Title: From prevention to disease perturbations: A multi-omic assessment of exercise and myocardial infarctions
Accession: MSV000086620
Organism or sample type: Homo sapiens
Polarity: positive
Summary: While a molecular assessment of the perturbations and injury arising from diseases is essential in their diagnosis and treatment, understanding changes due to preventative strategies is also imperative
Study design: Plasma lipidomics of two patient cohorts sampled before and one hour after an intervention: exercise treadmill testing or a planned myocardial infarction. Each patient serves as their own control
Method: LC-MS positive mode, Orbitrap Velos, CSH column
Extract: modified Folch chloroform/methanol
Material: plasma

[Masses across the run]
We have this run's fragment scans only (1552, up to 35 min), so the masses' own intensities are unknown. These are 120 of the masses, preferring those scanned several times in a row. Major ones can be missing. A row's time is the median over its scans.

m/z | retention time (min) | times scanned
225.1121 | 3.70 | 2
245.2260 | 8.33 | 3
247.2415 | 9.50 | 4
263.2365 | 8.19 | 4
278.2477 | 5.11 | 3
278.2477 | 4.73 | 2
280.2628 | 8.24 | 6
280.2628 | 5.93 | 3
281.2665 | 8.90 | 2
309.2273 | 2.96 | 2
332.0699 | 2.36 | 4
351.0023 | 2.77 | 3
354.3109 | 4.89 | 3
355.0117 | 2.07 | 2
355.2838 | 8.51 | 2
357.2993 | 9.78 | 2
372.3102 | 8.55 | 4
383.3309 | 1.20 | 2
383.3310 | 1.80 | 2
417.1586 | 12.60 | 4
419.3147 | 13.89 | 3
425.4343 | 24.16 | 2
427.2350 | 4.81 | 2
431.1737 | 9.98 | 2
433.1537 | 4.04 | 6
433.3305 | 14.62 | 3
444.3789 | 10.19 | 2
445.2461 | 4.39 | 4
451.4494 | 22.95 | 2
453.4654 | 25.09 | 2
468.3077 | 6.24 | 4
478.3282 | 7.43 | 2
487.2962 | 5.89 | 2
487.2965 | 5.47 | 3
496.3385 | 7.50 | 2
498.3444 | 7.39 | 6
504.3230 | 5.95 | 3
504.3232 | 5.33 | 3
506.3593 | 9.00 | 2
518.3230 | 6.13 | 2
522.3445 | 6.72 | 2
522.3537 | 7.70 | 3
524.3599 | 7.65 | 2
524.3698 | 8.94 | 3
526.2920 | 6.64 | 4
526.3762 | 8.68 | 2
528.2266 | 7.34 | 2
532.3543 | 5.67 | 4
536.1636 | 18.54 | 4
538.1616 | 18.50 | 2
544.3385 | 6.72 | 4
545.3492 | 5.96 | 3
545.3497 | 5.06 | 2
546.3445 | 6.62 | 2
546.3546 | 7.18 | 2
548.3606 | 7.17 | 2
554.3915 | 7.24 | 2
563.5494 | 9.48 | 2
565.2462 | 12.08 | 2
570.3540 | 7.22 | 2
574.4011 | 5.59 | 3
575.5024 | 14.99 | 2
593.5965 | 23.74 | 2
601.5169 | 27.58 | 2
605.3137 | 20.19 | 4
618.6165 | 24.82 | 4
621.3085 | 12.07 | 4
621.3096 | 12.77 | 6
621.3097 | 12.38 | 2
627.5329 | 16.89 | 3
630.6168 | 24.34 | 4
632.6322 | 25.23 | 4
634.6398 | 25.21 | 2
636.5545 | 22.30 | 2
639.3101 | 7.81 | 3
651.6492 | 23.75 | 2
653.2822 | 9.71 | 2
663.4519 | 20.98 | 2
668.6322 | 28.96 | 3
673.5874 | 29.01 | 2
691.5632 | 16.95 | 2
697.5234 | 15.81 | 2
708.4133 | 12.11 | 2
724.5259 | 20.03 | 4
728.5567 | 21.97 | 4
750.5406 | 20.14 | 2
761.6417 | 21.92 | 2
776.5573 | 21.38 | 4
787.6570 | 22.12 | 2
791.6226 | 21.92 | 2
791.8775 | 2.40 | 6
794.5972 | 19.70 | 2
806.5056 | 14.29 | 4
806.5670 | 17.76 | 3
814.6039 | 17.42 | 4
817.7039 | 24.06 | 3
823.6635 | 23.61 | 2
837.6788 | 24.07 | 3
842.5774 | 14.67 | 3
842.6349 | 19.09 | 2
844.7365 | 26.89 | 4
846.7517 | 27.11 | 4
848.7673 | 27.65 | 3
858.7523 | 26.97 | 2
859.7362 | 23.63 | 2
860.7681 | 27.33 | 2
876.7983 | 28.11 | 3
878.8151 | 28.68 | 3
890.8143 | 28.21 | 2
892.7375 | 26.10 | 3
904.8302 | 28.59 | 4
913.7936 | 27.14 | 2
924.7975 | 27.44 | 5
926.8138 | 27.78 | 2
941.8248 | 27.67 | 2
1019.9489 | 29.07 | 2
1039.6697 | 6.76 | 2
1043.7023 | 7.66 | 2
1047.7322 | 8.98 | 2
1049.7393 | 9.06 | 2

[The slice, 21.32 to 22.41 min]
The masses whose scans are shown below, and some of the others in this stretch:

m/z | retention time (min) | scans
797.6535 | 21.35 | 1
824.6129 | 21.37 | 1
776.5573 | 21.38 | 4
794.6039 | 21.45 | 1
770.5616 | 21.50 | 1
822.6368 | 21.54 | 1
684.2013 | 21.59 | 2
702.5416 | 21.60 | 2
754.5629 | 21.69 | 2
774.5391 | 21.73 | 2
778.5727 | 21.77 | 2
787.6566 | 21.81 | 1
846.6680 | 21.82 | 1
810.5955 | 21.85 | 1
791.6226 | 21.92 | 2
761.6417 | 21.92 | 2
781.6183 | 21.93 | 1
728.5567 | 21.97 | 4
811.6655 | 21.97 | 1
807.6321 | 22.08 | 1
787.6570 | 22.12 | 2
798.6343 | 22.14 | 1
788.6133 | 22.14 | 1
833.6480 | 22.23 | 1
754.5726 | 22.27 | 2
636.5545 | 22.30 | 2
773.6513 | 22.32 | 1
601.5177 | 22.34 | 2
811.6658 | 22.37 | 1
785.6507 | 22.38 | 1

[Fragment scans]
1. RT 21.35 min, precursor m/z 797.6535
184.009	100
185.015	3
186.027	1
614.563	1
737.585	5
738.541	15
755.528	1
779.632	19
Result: Composition C46H90N2O6P+; not identified further. A better scan would help confirm this.

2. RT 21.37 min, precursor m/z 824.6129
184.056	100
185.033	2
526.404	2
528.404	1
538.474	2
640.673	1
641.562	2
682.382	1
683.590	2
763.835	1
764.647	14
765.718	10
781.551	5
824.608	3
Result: Ion formula probably C47H87NO8P+. A better scan would help confirm this.

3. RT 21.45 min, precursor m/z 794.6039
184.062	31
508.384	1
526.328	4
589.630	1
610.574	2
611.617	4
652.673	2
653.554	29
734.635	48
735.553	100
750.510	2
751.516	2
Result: Tentatively the lipid PC 38:3 (C46H86NO8P, [M+H-H2O]+). (p = 0.62).
Peaks: 735.553 C43H78NO6P+•

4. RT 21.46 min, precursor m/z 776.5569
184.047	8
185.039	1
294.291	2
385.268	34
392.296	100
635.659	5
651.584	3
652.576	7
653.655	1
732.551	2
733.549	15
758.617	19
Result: Ion formula probably C45H79NO7P+. (p = 0.82).
Peaks: 392.296 C27H38NO+ | 733.549 C44H78O6P+ (loss of HNCO)

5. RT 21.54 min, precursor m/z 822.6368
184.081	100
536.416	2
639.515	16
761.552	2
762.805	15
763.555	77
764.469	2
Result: Ion formula probably C48H89NO7P+. A better scan would help confirm this.

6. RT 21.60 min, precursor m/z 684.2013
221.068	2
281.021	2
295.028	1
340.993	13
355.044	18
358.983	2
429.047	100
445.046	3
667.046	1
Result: Likely siloxane background ion. A better scan would help confirm this. (p = 0.93)

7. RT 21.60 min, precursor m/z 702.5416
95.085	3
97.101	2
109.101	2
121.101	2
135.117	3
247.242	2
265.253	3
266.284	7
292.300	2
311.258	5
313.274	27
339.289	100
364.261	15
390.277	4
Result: Likely formula C39H76NO7P ([M+H]+, ion C39H77NO7P+). (p = 0.99). Likely class: Glycerophospholipids.
Peaks: 266.284 C18H36N+ | 311.258 C19H35O3+ | 313.274 C19H37O3+ | 339.289 C21H39O3+ | 364.261 C18H39NO4P+

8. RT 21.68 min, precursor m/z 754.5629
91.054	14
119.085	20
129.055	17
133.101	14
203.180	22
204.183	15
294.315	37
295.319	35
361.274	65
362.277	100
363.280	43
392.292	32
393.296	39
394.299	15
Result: Small ions: 133.101 C10H13+, 129.055 C6H9O3+, 119.085 C9H11+, 91.054 C7H7+. No confident formula. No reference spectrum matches.

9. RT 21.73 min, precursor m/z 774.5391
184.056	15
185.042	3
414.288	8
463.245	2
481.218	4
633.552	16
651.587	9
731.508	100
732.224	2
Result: Ion formula probably C43H78NNaO7P+. A better scan would help confirm this. Some main peaks are unassigned, so the spectrum may be mixed.

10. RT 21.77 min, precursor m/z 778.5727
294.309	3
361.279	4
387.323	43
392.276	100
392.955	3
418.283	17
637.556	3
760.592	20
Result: Ion formula probably C45H81NO7P+. A better scan would help confirm this.

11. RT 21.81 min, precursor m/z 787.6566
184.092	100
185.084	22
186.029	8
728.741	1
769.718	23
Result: Ion formula probably C45H90N2O6P+. The selected precursor is its M+2 isotope peak.

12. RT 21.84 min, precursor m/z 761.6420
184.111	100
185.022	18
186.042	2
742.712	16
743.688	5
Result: Tentatively the lipid SM 38:1;O2 (C43H87N2O6P, [M+H]+). The selected precursor is its M+2 isotope peak. (p = 0.65)

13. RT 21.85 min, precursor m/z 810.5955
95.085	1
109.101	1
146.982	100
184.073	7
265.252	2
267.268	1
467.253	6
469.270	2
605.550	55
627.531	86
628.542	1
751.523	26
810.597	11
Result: Composition C44H86NNaO8P+; not identified further. A better scan would help confirm this. (p = 0.92).
Peaks: 146.982 C2H5NaO4P+ | 467.253 C23H41NaO6P+ | 627.531 C39H72NaO4+ | 751.523 C41H77NaO8P+ (loss of C3H9N) | 810.597 precursor

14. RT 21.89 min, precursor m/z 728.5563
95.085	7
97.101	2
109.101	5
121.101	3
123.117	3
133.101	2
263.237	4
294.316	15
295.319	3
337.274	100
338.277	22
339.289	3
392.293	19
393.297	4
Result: Composition C41H79NO7P+; not identified further. (p = 1.00).
Peaks: 95.085 C7H11+ | 109.101 C8H13+ | 294.316 C20H40N+ | 337.274 C21H37O3+

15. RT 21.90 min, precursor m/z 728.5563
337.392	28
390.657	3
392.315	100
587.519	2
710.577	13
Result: Likely the lipid PE 36:1 (C41H80NO8P, [M+H-H2O]+). (p = 0.74).
Peaks: 392.315 C24H42NO3+

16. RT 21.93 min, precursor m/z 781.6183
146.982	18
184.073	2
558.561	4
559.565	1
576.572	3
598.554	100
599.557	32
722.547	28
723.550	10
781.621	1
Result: Likely formula C43H87N2O6P ([M+Na]+, ion C43H87N2NaO6P+). (p = 0.90).
Peaks: 146.982 C2H5NaO4P+ | 722.547 C40H78NNaO6P+ (loss of C3H9N) | 781.621 precursor

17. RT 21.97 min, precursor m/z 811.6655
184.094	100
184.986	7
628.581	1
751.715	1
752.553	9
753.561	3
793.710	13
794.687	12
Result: Ion formula probably C47H92N2O6P+. A better scan would help confirm this.

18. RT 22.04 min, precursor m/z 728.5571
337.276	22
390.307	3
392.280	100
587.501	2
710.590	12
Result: Likely formula C41H78NO7P ([M+H]+, ion C41H79NO7P+). (p = 0.72).
Peaks: 337.276 C24H35N+• | 392.280 C23H38NO4+

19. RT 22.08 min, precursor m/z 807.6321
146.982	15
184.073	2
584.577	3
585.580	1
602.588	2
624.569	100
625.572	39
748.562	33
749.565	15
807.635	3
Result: [M+Na]+ of SM 40:2;O2, C45H89N2O6P. (p = 0.93).
Peaks: 146.982 C2H5NaO4P+ | 748.562 C42H80NNaO6P+ (loss of C3H9N) | 807.635 precursor

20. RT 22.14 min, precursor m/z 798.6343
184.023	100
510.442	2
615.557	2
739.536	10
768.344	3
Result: Ion formula probably C46H89NO7P+.

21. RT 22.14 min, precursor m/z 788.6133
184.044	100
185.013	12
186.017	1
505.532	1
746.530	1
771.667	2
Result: Composition C44H87NO8P+; not identified further. A better scan would help confirm this.

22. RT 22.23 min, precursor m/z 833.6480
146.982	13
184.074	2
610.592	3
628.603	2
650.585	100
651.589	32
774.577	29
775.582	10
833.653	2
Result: Likely formula C47H91N2O6P ([M+Na]+, ion C47H91N2NaO6P+). (p = 1.00).
Peaks: 146.982 C2H5NaO4P+ | 774.577 C44H82NNaO6P+ (loss of C3H9N) | 833.653 precursor

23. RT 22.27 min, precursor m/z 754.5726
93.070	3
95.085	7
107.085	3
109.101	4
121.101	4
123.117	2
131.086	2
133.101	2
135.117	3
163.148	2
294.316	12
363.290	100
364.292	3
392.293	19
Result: Composition C43H81NO7P+; not identified further. (p = 1.00).
Peaks: 95.085 C7H11+ | 109.101 C8H13+ | 294.316 C20H40N+ | 363.290 C23H39O3+ | 392.293 C20H43NO4P+

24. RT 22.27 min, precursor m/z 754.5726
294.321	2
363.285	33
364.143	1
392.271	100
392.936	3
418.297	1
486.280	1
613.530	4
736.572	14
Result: Ion formula probably C43H81NO7P+. (p = 0.74).
Peaks: 613.530 C37H74O4P+

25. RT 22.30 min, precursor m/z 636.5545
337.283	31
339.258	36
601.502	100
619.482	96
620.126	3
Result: Composition C39H74NO5+; not identified further. A better scan would help confirm this.

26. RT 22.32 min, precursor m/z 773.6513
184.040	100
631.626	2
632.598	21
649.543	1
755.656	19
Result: Ion formula probably C44H90N2O6P+. A better scan would help confirm this.

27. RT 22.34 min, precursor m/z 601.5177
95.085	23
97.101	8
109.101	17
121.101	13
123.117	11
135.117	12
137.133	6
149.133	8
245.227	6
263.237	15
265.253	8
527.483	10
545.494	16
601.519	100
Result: Ion formula probably C39H69O4+. (p = 0.85).
Peaks: 95.085 C7H11+ | 97.101 C7H13+ | 109.101 C8H13+ | 121.101 C9H13+ | 123.117 C9H15+ | 135.117 C10H15+ | 137.133 C10H17+ | 149.133 C11H17+ | 245.227 C18H29+ | 263.237 C18H31O+ | 265.253 C18H33O+ | 527.483 C36H63O2+ (loss of C3H6O2) | 545.494 C36H65O3+ (loss of C3H4O) | 601.519 precursor

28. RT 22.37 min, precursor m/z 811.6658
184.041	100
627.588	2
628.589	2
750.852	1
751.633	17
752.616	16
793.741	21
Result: Ion formula probably C47H92N2O6P+. A better scan would help confirm this.

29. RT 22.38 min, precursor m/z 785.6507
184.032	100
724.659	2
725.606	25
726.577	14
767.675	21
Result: Composition C45H90N2O6P+; not identified further. A better scan would help confirm this.

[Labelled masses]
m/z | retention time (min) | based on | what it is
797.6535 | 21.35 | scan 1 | probably C46H90N2O6P+
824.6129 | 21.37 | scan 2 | tentatively C47H87NO8P+
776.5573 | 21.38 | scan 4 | tentatively C45H79NO7P+
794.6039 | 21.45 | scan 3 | tentatively PC 38:3, C46H86NO8P [M+H-H2O]+
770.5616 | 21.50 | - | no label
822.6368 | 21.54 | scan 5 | tentatively C48H89NO7P+
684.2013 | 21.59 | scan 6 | probably a siloxane background ion
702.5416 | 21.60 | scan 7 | probably C39H76NO7P [M+H]+
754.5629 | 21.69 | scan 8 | no label
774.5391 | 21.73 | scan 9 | tentatively C43H78NNaO7P+ (the spectrum may be mixed)
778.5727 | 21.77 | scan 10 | tentatively C45H81NO7P+
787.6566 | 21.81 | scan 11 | perhaps an isotope peak of C45H90N2O6P+
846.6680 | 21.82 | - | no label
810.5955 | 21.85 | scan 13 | probably C44H86NNaO8P+
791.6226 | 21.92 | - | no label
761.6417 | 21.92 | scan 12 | perhaps an isotope peak of C43H88N2O6P+
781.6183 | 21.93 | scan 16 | probably C43H87N2O6P [M+Na]+
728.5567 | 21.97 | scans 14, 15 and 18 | likely PE 36:1, C41H80NO8P [M+H-H2O]+
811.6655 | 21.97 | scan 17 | tentatively C47H92N2O6P+
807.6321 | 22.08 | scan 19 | SM 40:2;O2, C45H89N2O6P [M+Na]+
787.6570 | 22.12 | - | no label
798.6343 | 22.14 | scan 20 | tentatively C46H89NO7P+
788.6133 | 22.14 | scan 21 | probably C44H87NO8P+
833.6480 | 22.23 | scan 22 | probably C47H91N2O6P [M+Na]+
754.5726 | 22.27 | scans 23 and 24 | C43H81NO7P+
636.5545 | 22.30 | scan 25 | probably C39H74NO5+
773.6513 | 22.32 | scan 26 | tentatively C44H90N2O6P+
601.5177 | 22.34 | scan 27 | tentatively C39H69O4+
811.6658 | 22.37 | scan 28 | tentatively C47H92N2O6P+
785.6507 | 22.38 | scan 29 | probably C45H90N2O6P+